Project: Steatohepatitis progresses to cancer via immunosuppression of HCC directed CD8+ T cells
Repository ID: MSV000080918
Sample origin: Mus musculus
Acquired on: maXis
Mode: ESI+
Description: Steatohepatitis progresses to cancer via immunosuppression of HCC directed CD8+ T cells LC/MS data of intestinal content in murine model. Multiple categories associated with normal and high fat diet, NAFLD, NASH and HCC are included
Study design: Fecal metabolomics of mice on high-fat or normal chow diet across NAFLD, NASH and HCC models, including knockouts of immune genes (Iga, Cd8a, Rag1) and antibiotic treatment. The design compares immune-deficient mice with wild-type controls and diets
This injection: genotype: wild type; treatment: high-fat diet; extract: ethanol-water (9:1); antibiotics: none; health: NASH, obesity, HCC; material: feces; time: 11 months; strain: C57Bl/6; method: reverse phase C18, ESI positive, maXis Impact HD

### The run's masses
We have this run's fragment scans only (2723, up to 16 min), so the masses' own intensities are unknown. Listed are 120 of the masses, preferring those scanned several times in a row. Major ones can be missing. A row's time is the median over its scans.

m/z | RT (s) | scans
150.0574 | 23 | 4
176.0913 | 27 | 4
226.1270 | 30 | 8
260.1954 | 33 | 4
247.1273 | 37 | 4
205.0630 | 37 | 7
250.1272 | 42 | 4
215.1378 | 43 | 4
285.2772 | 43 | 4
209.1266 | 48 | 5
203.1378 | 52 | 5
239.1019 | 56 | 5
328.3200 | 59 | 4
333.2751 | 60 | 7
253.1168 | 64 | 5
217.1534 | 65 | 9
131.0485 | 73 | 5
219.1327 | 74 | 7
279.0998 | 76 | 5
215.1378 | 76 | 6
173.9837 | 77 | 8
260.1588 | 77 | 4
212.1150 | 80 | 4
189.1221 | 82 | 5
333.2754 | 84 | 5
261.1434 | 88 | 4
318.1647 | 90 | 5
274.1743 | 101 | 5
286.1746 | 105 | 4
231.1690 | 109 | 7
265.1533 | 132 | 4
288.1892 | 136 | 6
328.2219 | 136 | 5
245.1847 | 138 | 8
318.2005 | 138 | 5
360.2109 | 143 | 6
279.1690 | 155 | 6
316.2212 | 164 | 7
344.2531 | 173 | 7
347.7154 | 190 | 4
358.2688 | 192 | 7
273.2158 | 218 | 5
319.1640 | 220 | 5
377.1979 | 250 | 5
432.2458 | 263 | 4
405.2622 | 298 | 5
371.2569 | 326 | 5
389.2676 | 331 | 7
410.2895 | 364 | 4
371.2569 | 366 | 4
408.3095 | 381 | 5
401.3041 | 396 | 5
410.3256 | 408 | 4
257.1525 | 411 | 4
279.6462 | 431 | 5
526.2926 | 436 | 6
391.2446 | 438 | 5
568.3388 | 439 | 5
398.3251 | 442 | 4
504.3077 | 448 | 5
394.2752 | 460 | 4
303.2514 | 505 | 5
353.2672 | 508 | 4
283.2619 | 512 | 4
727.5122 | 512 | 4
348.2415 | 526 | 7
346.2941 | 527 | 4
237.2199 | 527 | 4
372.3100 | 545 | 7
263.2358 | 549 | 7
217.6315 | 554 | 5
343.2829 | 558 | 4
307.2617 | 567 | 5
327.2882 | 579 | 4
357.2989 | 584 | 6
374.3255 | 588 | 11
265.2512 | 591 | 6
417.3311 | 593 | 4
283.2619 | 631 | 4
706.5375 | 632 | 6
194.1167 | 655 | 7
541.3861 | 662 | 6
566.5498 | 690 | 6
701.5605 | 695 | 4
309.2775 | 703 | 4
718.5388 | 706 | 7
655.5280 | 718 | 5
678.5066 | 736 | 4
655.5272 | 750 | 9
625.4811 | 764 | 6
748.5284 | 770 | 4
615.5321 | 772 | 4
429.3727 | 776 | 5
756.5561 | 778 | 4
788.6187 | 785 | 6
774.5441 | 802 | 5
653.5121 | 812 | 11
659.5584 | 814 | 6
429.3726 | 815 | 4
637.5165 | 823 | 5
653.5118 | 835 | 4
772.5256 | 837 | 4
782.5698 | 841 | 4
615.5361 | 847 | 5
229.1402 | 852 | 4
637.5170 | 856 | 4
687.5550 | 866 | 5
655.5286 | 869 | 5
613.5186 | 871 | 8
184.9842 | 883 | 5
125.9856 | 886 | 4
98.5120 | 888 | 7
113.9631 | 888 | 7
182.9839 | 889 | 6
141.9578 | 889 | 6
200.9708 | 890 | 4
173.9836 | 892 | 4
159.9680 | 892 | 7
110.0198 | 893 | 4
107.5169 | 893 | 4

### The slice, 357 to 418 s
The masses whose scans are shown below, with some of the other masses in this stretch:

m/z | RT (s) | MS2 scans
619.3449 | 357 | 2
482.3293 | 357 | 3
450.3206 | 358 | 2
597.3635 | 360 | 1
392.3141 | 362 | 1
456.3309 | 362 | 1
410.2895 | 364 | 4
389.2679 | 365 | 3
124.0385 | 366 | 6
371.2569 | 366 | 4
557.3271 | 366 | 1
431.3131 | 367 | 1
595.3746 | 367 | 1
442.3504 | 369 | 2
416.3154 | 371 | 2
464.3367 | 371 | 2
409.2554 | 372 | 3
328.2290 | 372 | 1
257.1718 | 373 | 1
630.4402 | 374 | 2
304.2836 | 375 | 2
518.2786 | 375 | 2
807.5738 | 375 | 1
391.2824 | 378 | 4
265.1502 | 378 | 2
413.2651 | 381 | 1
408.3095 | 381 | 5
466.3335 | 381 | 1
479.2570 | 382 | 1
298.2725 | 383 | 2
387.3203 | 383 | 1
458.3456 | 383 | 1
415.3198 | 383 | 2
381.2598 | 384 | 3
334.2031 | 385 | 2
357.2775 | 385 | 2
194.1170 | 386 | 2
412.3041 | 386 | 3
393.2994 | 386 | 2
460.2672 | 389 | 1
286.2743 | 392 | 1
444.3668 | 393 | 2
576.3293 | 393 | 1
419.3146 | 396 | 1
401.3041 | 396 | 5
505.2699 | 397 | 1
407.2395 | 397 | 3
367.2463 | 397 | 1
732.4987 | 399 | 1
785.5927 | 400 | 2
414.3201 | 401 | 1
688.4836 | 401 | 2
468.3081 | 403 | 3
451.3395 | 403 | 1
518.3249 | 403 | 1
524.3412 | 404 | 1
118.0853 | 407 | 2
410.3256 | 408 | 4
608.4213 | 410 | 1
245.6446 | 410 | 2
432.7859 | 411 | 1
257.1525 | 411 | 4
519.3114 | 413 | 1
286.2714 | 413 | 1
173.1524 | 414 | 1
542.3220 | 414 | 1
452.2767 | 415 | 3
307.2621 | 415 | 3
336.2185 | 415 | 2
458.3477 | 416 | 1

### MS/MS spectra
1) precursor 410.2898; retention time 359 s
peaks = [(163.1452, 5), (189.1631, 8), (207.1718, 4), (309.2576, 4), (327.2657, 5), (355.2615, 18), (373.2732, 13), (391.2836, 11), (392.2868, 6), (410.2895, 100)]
Composition C23H40NO5+; not identified further. This scan alone may not settle the call.

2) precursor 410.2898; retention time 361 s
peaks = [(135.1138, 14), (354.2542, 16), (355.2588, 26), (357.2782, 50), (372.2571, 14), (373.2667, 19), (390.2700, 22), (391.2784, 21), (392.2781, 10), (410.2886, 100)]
Composition C23H40NO5+; not identified further. This scan alone may not settle the call.

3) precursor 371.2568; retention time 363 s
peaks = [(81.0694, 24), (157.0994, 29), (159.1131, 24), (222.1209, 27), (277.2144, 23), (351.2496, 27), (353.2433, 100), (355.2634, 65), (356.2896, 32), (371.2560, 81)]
Tentative composition C24H35O3+. Possibly formed in the source. Some main peaks are unassigned, so the spectrum may be mixed.

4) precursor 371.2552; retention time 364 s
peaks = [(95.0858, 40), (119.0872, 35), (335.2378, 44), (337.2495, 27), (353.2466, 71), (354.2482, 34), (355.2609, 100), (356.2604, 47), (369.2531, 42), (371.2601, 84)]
Tentative composition C24H35O3+. Possibly formed in the source.

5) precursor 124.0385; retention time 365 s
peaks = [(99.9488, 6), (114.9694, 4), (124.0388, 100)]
Tentative composition C6H6NO2+. This scan alone may not settle the call.

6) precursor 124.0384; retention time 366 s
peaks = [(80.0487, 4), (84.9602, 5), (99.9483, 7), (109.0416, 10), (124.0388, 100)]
Tentative composition C6H6NO2+.

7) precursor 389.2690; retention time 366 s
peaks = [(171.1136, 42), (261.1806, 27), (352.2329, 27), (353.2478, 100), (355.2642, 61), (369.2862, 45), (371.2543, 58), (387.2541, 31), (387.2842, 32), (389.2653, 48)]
Tentative composition C24H37O4+.

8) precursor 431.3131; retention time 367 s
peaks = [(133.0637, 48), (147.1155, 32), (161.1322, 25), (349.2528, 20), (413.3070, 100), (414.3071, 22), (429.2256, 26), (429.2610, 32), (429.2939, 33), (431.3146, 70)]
Tentative composition C27H43O4+.

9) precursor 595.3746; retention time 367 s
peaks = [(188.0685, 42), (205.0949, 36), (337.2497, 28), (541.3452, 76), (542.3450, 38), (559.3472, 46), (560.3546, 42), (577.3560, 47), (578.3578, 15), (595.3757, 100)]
[M+H]+ of C35H50N2O6; best candidate, uncertain: Trp-CA, CC(CCC(=O)NC(Cc1c[nH]c2ccccc12)C(=O)O)C1CCC2C3C(O)CC4CC(O)CCC4(C)C3CC(O)C12C. Estimated probability 0.67. Class: Steroids and steroid derivatives.
Assigned peaks:
- 188.0685 C11H10NO2+
- 205.0949 C11H13N2O2+
- 541.3452 C33H49O6+ (loss of C2H2N2)
- 542.3450 C32H48NO6+ (loss of C3H3N)
- 559.3472 C35H47N2O4+ (loss of 2 H2O)
- 577.3560 C35H49N2O5+ (loss of H2O)
- 595.3757 C35H51N2O6+ (precursor)
Chance of each structure for C35H50N2O6 [M+H]+:
- 67% Trp-CA, CC(CCC(=O)NC(Cc1c[nH]c2ccccc12)C(=O)O)C1CCC2C3C(O)CC4CC(O)CCC4(C)C3CC(O)C12C
- 4% CC(CCC(=O)n1cc(CC(N)C(=O)O)c2ccccc21)C1CCC2C3C(O)CC4CC(O)CCC4(C)C3CC(O)C12C
- 29% not listed

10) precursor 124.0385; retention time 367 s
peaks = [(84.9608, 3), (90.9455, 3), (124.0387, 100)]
Tentative composition C6H6NO2+. This scan alone may not settle the call.

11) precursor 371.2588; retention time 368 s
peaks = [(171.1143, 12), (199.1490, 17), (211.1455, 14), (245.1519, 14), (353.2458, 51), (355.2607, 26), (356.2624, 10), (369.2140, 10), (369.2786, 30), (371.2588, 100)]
Tentative composition C24H35O3+.

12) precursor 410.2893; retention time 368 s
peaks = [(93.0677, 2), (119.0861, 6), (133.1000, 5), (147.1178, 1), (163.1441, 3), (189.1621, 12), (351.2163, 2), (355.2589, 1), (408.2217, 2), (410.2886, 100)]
Tentative composition C23H40NO5+. Estimated probability 0.56.
Assigned peaks:
- 119.0861 C9H11+
- 133.1000 C10H13+
- 189.1621 C14H21+
- 351.2163 C20H31O5+ (loss of C3H9N)
- 410.2886 C23H40NO5+ (precursor)

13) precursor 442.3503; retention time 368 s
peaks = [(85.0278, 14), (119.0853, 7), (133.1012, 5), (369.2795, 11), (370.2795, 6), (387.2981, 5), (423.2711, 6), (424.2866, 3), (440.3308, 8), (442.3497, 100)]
Tentative composition C25H48NO5+. This scan alone may not settle the call.

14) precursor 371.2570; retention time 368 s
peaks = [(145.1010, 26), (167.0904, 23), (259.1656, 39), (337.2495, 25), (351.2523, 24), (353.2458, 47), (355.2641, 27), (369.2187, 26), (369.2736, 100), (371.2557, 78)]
Tentative composition C24H35O3+.

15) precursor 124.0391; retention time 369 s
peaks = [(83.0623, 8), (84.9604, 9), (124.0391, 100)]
Tentative composition C6H6NO2+.

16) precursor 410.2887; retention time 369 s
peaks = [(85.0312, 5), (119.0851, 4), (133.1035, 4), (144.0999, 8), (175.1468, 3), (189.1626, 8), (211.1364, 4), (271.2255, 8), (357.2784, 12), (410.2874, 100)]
Tentative composition C23H40NO5+. This scan alone may not settle the call.

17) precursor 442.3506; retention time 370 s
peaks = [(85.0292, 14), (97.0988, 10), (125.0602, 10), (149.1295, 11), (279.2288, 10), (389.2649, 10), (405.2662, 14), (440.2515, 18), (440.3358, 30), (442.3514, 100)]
Tentative composition C25H48NO5+. This scan alone may not settle the call.

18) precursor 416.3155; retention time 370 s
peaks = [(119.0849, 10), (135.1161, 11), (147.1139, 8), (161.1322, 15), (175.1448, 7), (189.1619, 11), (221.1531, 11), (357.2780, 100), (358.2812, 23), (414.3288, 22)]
Tentative composition C26H42NO3+. This scan alone may not settle the call. Estimated probability 0.88.
Assigned peaks:
- 119.0849 C9H11+
- 135.1161 C10H15+
- 161.1322 C12H17+
- 189.1619 C14H21+
- 221.1531 C14H21O2+
- 357.2780 C24H37O2+ (loss of C2H5NO)

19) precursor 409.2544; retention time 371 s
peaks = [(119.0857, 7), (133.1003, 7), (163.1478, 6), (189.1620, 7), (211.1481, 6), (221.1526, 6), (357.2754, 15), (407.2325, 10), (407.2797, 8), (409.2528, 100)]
Fragments with one fitting formula: 163.1478 C12H19+, 119.0857 C9H11+.

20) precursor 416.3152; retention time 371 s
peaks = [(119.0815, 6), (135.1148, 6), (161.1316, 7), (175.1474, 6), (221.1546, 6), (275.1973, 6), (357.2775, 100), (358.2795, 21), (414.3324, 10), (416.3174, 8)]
Composition C26H42NO3+; not identified further. Estimated probability 0.94. Class: Steroids and steroid derivatives. This scan alone may not settle the call.
Assigned peaks:
- 135.1148 C10H15+
- 161.1316 C12H17+
- 175.1474 C13H19+
- 221.1546 C14H21O2+
- 275.1973 C18H27O2+
- 357.2775 C24H37O2+ (loss of C2H5NO)
- 416.3174 C26H42NO3+ (precursor)

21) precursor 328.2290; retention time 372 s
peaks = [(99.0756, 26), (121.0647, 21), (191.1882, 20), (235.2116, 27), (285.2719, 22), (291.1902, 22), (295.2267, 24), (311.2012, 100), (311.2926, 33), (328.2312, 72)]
Tentative composition C18H34NO2S+. This scan alone may not settle the call. Some main peaks are unassigned, so the spectrum may be mixed.

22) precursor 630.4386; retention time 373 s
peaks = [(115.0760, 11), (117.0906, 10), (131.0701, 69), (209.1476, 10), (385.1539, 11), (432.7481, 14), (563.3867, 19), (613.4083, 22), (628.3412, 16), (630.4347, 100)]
Tentative composition C30H64NO12+. This scan alone may not settle the call.

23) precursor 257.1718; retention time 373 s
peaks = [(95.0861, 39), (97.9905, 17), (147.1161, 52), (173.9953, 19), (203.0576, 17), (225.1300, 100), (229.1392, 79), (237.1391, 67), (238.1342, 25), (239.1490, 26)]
Tentative composition C14H25O4+. This scan alone may not settle the call. Some main peaks are unassigned, so the spectrum may be mixed.

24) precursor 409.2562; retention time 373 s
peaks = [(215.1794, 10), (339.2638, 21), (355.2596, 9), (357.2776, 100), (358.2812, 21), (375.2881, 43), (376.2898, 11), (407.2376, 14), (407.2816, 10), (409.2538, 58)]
Tentative composition C23H37O6+. This ion alone may not settle the call. Some main peaks are unassigned, so the spectrum may be mixed.

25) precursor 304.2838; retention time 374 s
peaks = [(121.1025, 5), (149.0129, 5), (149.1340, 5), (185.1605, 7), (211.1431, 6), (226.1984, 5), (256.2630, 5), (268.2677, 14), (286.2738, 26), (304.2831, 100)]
Tentative composition C17H38NO3+.

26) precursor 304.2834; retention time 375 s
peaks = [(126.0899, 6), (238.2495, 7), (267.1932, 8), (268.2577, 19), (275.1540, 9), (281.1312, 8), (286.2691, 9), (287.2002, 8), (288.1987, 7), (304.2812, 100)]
Tentative composition C17H38NO3+. This scan alone may not settle the call.

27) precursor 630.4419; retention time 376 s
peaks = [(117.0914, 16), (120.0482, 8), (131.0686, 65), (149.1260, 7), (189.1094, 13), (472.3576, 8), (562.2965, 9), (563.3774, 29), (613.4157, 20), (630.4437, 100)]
Tentative composition C30H64NO12+. This scan alone may not settle the call. Estimated probability 0.78.
Assigned peaks:
- 117.0914 C6H13O2+
- 131.0686 C6H11O3+
- 563.3774 C29H55O10+
- 613.4157 C30H61O12+ (loss of NH3)
- 630.4437 C30H64NO12+ (precursor)

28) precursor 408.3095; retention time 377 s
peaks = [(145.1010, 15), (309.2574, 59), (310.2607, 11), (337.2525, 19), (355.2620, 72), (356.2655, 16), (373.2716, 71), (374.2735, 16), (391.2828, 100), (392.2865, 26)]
[M+NH4]+ of C24H38O4; best candidate, uncertain: 12-Ketolithocholic acid, CC(CCC(=O)O)C1CCC2C3CCC4CC(O)CCC4(C)C3CC(=O)C12C. Estimated probability 0.57. Class: Steroids and steroid derivatives.
Assigned peaks:
- 145.1010 C11H13+
- 309.2574 C23H33+
- 337.2525 C24H33O+
- 355.2620 C24H35O2+ (loss of 2 H2O + NH3)
- 373.2716 C24H37O3+ (loss of H2O + NH3)
- 391.2828 C24H39O4+ (loss of NH3)
Chance of each structure for C24H38O4 [M+NH4]+:
- 57% 12-Ketolithocholic acid, CC(CCC(=O)O)C1CCC2C3CCC4CC(O)CCC4(C)C3CC(=O)C12C
- 7% 7beta-Hydroxy-12-oxo-5beta-cholan-24-oic Acid, CC(CCC(=O)O)C1CCC2C3C(O)CC4CCCCC4(C)C3CC(=O)C12C
- 6% 3a,7k-chenodeoxy-cholic-acid, CC(CCC(=O)O)C1CCC2C3C(=O)CC4CC(O)CCC4(C)C3CCC12C
- 30% not listed

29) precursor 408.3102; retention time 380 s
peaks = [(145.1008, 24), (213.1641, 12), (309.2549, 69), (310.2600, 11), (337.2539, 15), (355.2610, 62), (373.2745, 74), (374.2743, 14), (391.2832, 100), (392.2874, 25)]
[M+NH4]+ of C24H38O4; best candidate, uncertain: 12-Ketolithocholic acid, CC(CCC(=O)O)C1CCC2C3CCC4CC(O)CCC4(C)C3CC(=O)C12C. Estimated probability 0.56. Class: Steroids and steroid derivatives.
Assigned peaks:
- 145.1008 C11H13+
- 213.1641 C16H21+
- 309.2549 C23H33+
- 337.2539 C24H33O+
- 355.2610 C24H35O2+ (loss of 2 H2O + NH3)
- 373.2745 C24H37O3+ (loss of H2O + NH3)
- 391.2832 C24H39O4+ (loss of NH3)
Chance of each structure for C24H38O4 [M+NH4]+:
- 56% 12-Ketolithocholic acid, CC(CCC(=O)O)C1CCC2C3CCC4CC(O)CCC4(C)C3CC(=O)C12C
- 7% 7beta-Hydroxy-12-oxo-5beta-cholan-24-oic Acid, CC(CCC(=O)O)C1CCC2C3C(O)CC4CCCCC4(C)C3CC(=O)C12C
- 6% 3a,7k-chenodeoxy-cholic-acid, CC(CCC(=O)O)C1CCC2C3C(=O)CC4CC(O)CCC4(C)C3CCC12C
- 31% not listed

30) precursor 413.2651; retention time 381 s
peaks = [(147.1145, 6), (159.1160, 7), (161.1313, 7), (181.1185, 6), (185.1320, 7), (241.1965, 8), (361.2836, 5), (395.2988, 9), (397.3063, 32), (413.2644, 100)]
Appears at about the same time as scan 28, and the two masses fit one molecule, C24H38O4, as [M+NH4]+ there and [M+Na]+ here. That would make the ion C24H38NaO4+.

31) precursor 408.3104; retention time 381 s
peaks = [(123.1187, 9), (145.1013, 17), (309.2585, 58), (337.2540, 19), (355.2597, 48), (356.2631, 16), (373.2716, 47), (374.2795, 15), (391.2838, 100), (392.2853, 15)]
[M+NH4]+ of C24H38O4; probably 12-Ketolithocholic acid, CC(CCC(=O)O)C1CCC2C3CCC4CC(O)CCC4(C)C3CC(=O)C12C or a near isomer. Estimated probability 0.76. Class: Steroids and steroid derivatives.
Assigned peaks:
- 145.1013 C11H13+
- 309.2585 C23H33+
- 337.2540 C24H33O+
- 355.2597 C24H35O2+ (loss of 2 H2O + NH3)
- 373.2716 C24H37O3+ (loss of H2O + NH3)
- 391.2838 C24H39O4+ (loss of NH3)
Chance of each structure for C24H38O4 [M+NH4]+:
- 45% 12-Ketolithocholic acid, CC(CCC(=O)O)C1CCC2C3CCC4CC(O)CCC4(C)C3CC(=O)C12C
- 7% 3a,7k-chenodeoxy-cholic-acid, CC(CCC(=O)O)C1CCC2C3C(=O)CC4CC(O)CCC4(C)C3CCC12C
- 4% 3beta-Hydroxy-11-oxo-5beta-cholan-24-oic Acid, CC(CCC(=O)O)C1CCC2C3CCC4CC(O)CCC4(C)C3C(=O)CC12C
- 3% CC(CCC(=O)O)C1CCC2C3CCC4CCCCC4(C)C3C(=O)C(O)C12C
- 41% not listed

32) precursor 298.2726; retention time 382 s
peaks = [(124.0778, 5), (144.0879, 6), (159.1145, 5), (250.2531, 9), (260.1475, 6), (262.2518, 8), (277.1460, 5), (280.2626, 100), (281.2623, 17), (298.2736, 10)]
Likely formula C18H35NO2 ([M+H]+, ion C18H36NO2+). Estimated probability 0.81.
Assigned peaks:
- 250.2531 C17H32N+ (loss of CH4O2)
- 262.2518 C18H32N+ (loss of 2 H2O)
- 280.2626 C18H34NO+ (loss of H2O)
- 298.2736 C18H36NO2+ (precursor)
Chance of each structure for C18H35NO2 [M+H]+:
- 6% Cassine, CC(=O)CCCCCCCCCCC1CCC(O)C(C)N1
- 94% not listed

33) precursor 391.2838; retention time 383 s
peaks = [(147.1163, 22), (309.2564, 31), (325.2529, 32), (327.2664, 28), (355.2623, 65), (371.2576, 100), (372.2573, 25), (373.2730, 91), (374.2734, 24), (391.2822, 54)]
Composition C24H39O4+; not identified further. Estimated probability 1.00. Class: Steroids and steroid derivatives.
Assigned peaks:
- 147.1163 C11H15+
- 309.2564 C23H33+
- 325.2529 C23H33O+
- 327.2664 C23H35O+ (loss of CH2O2 + H2O)
- 355.2623 C24H35O2+ (loss of 2 H2O)
- 373.2730 C24H37O3+ (loss of H2O)
- 391.2822 C24H39O4+ (precursor)

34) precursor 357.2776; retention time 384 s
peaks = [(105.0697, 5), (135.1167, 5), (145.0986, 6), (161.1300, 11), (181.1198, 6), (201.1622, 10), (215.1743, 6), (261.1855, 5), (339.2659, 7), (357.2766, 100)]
Composition C24H37O2+; not identified further.

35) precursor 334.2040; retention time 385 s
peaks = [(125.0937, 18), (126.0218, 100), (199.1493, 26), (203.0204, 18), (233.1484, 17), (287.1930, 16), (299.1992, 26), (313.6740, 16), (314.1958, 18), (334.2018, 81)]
Losses from the precursor: HF to 314.1958.

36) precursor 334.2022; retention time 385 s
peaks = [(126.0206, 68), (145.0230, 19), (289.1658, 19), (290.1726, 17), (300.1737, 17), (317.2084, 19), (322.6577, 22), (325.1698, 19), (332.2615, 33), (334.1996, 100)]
Unassigned.

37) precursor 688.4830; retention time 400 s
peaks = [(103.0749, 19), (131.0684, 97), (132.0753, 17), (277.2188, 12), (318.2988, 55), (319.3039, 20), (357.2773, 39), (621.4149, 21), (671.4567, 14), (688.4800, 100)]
Losses from the precursor: NH3 to 671.4567.

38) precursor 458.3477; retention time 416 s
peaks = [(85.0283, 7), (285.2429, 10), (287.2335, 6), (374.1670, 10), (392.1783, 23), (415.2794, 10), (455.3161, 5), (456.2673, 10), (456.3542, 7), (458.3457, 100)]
Tentative composition C25H48NO6+. This scan alone may not settle the call.

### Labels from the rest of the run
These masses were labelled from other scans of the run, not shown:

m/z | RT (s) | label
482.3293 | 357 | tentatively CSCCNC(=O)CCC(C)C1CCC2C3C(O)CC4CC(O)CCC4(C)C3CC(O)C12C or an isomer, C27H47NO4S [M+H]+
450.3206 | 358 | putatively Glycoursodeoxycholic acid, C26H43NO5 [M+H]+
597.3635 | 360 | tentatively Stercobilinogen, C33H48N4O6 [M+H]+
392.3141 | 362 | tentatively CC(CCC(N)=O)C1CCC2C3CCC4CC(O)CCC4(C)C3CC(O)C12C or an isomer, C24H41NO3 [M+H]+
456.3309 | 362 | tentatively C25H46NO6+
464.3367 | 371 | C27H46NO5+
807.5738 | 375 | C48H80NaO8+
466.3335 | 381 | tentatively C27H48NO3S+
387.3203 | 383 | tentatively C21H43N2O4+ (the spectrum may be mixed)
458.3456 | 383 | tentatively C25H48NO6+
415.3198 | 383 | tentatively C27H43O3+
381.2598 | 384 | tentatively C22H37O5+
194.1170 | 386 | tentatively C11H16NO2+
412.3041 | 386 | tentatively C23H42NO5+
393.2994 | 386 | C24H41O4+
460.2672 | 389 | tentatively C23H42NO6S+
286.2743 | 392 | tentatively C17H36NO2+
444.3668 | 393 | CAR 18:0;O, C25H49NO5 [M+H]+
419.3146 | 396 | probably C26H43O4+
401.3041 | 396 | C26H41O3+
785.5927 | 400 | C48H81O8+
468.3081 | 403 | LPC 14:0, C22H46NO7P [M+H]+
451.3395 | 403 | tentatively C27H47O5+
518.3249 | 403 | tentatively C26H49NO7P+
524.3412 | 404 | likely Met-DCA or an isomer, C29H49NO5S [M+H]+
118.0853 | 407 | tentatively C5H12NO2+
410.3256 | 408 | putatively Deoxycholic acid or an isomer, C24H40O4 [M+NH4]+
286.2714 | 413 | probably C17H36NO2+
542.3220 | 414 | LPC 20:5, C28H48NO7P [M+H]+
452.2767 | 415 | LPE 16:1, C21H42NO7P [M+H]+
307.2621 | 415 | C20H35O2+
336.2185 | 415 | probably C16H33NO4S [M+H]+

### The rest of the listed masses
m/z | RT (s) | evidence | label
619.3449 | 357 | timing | probably [M+Na]+ of the molecule that gives 597.3635 (tentatively Stercobilinogen)
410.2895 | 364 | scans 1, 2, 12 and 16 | probably C23H40NO5+
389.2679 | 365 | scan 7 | tentatively C24H37O4+
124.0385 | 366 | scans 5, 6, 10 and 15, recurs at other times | tentatively C6H6NO2+ (perhaps background, or a peak's tail)
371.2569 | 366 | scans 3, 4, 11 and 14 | tentatively C24H35O3+ (the spectrum may be mixed)
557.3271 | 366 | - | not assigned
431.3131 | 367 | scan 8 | tentatively C27H43O4+
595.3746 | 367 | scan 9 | tentatively Trp-CA, C35H50N2O6 [M+H]+
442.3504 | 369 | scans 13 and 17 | tentatively C25H48NO5+
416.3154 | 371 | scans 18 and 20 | tentatively C26H42NO3+
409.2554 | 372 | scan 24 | tentatively C23H37O6+ (the spectrum may be mixed)
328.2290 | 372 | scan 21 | tentatively C18H34NO2S+ (the spectrum may be mixed)
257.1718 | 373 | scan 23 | tentatively C14H25O4+ (the spectrum may be mixed)
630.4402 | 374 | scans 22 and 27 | tentatively C30H64NO12+
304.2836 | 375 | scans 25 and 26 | tentatively C17H38NO3+
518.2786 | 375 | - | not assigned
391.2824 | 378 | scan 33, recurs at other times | C24H39O4+ (perhaps background, or a peak's tail)
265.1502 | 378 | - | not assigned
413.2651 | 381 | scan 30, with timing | probably [M+Na]+ of the molecule that gives 408.3095 (likely 12-Ketolithocholic acid or an isomer)
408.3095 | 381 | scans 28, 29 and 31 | likely 12-Ketolithocholic acid or an isomer, C24H38O4 [M+NH4]+
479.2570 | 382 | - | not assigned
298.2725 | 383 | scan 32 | probably C18H35NO2 [M+H]+
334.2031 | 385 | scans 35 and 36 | not assigned
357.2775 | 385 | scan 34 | probably C24H37O2+
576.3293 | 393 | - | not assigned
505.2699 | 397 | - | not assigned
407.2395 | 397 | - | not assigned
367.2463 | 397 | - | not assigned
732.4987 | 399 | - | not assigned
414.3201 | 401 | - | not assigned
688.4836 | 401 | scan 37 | not assigned
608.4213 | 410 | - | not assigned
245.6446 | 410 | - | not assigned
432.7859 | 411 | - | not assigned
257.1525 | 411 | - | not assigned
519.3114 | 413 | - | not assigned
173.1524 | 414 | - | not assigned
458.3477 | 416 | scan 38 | tentatively C25H48NO6+

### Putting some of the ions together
- At 360 s, 2 masses probably come from one molecule, tentatively Stercobilinogen (C33H48N4O6): 597.3635 [M+H]+ and 619.3449 [M+Na]+.
- At 381 s, 2 masses probably come from one molecule, likely 12-Ketolithocholic acid or an isomer (C24H38O4): 408.3095 [M+NH4]+ and 413.2651 [M+Na]+.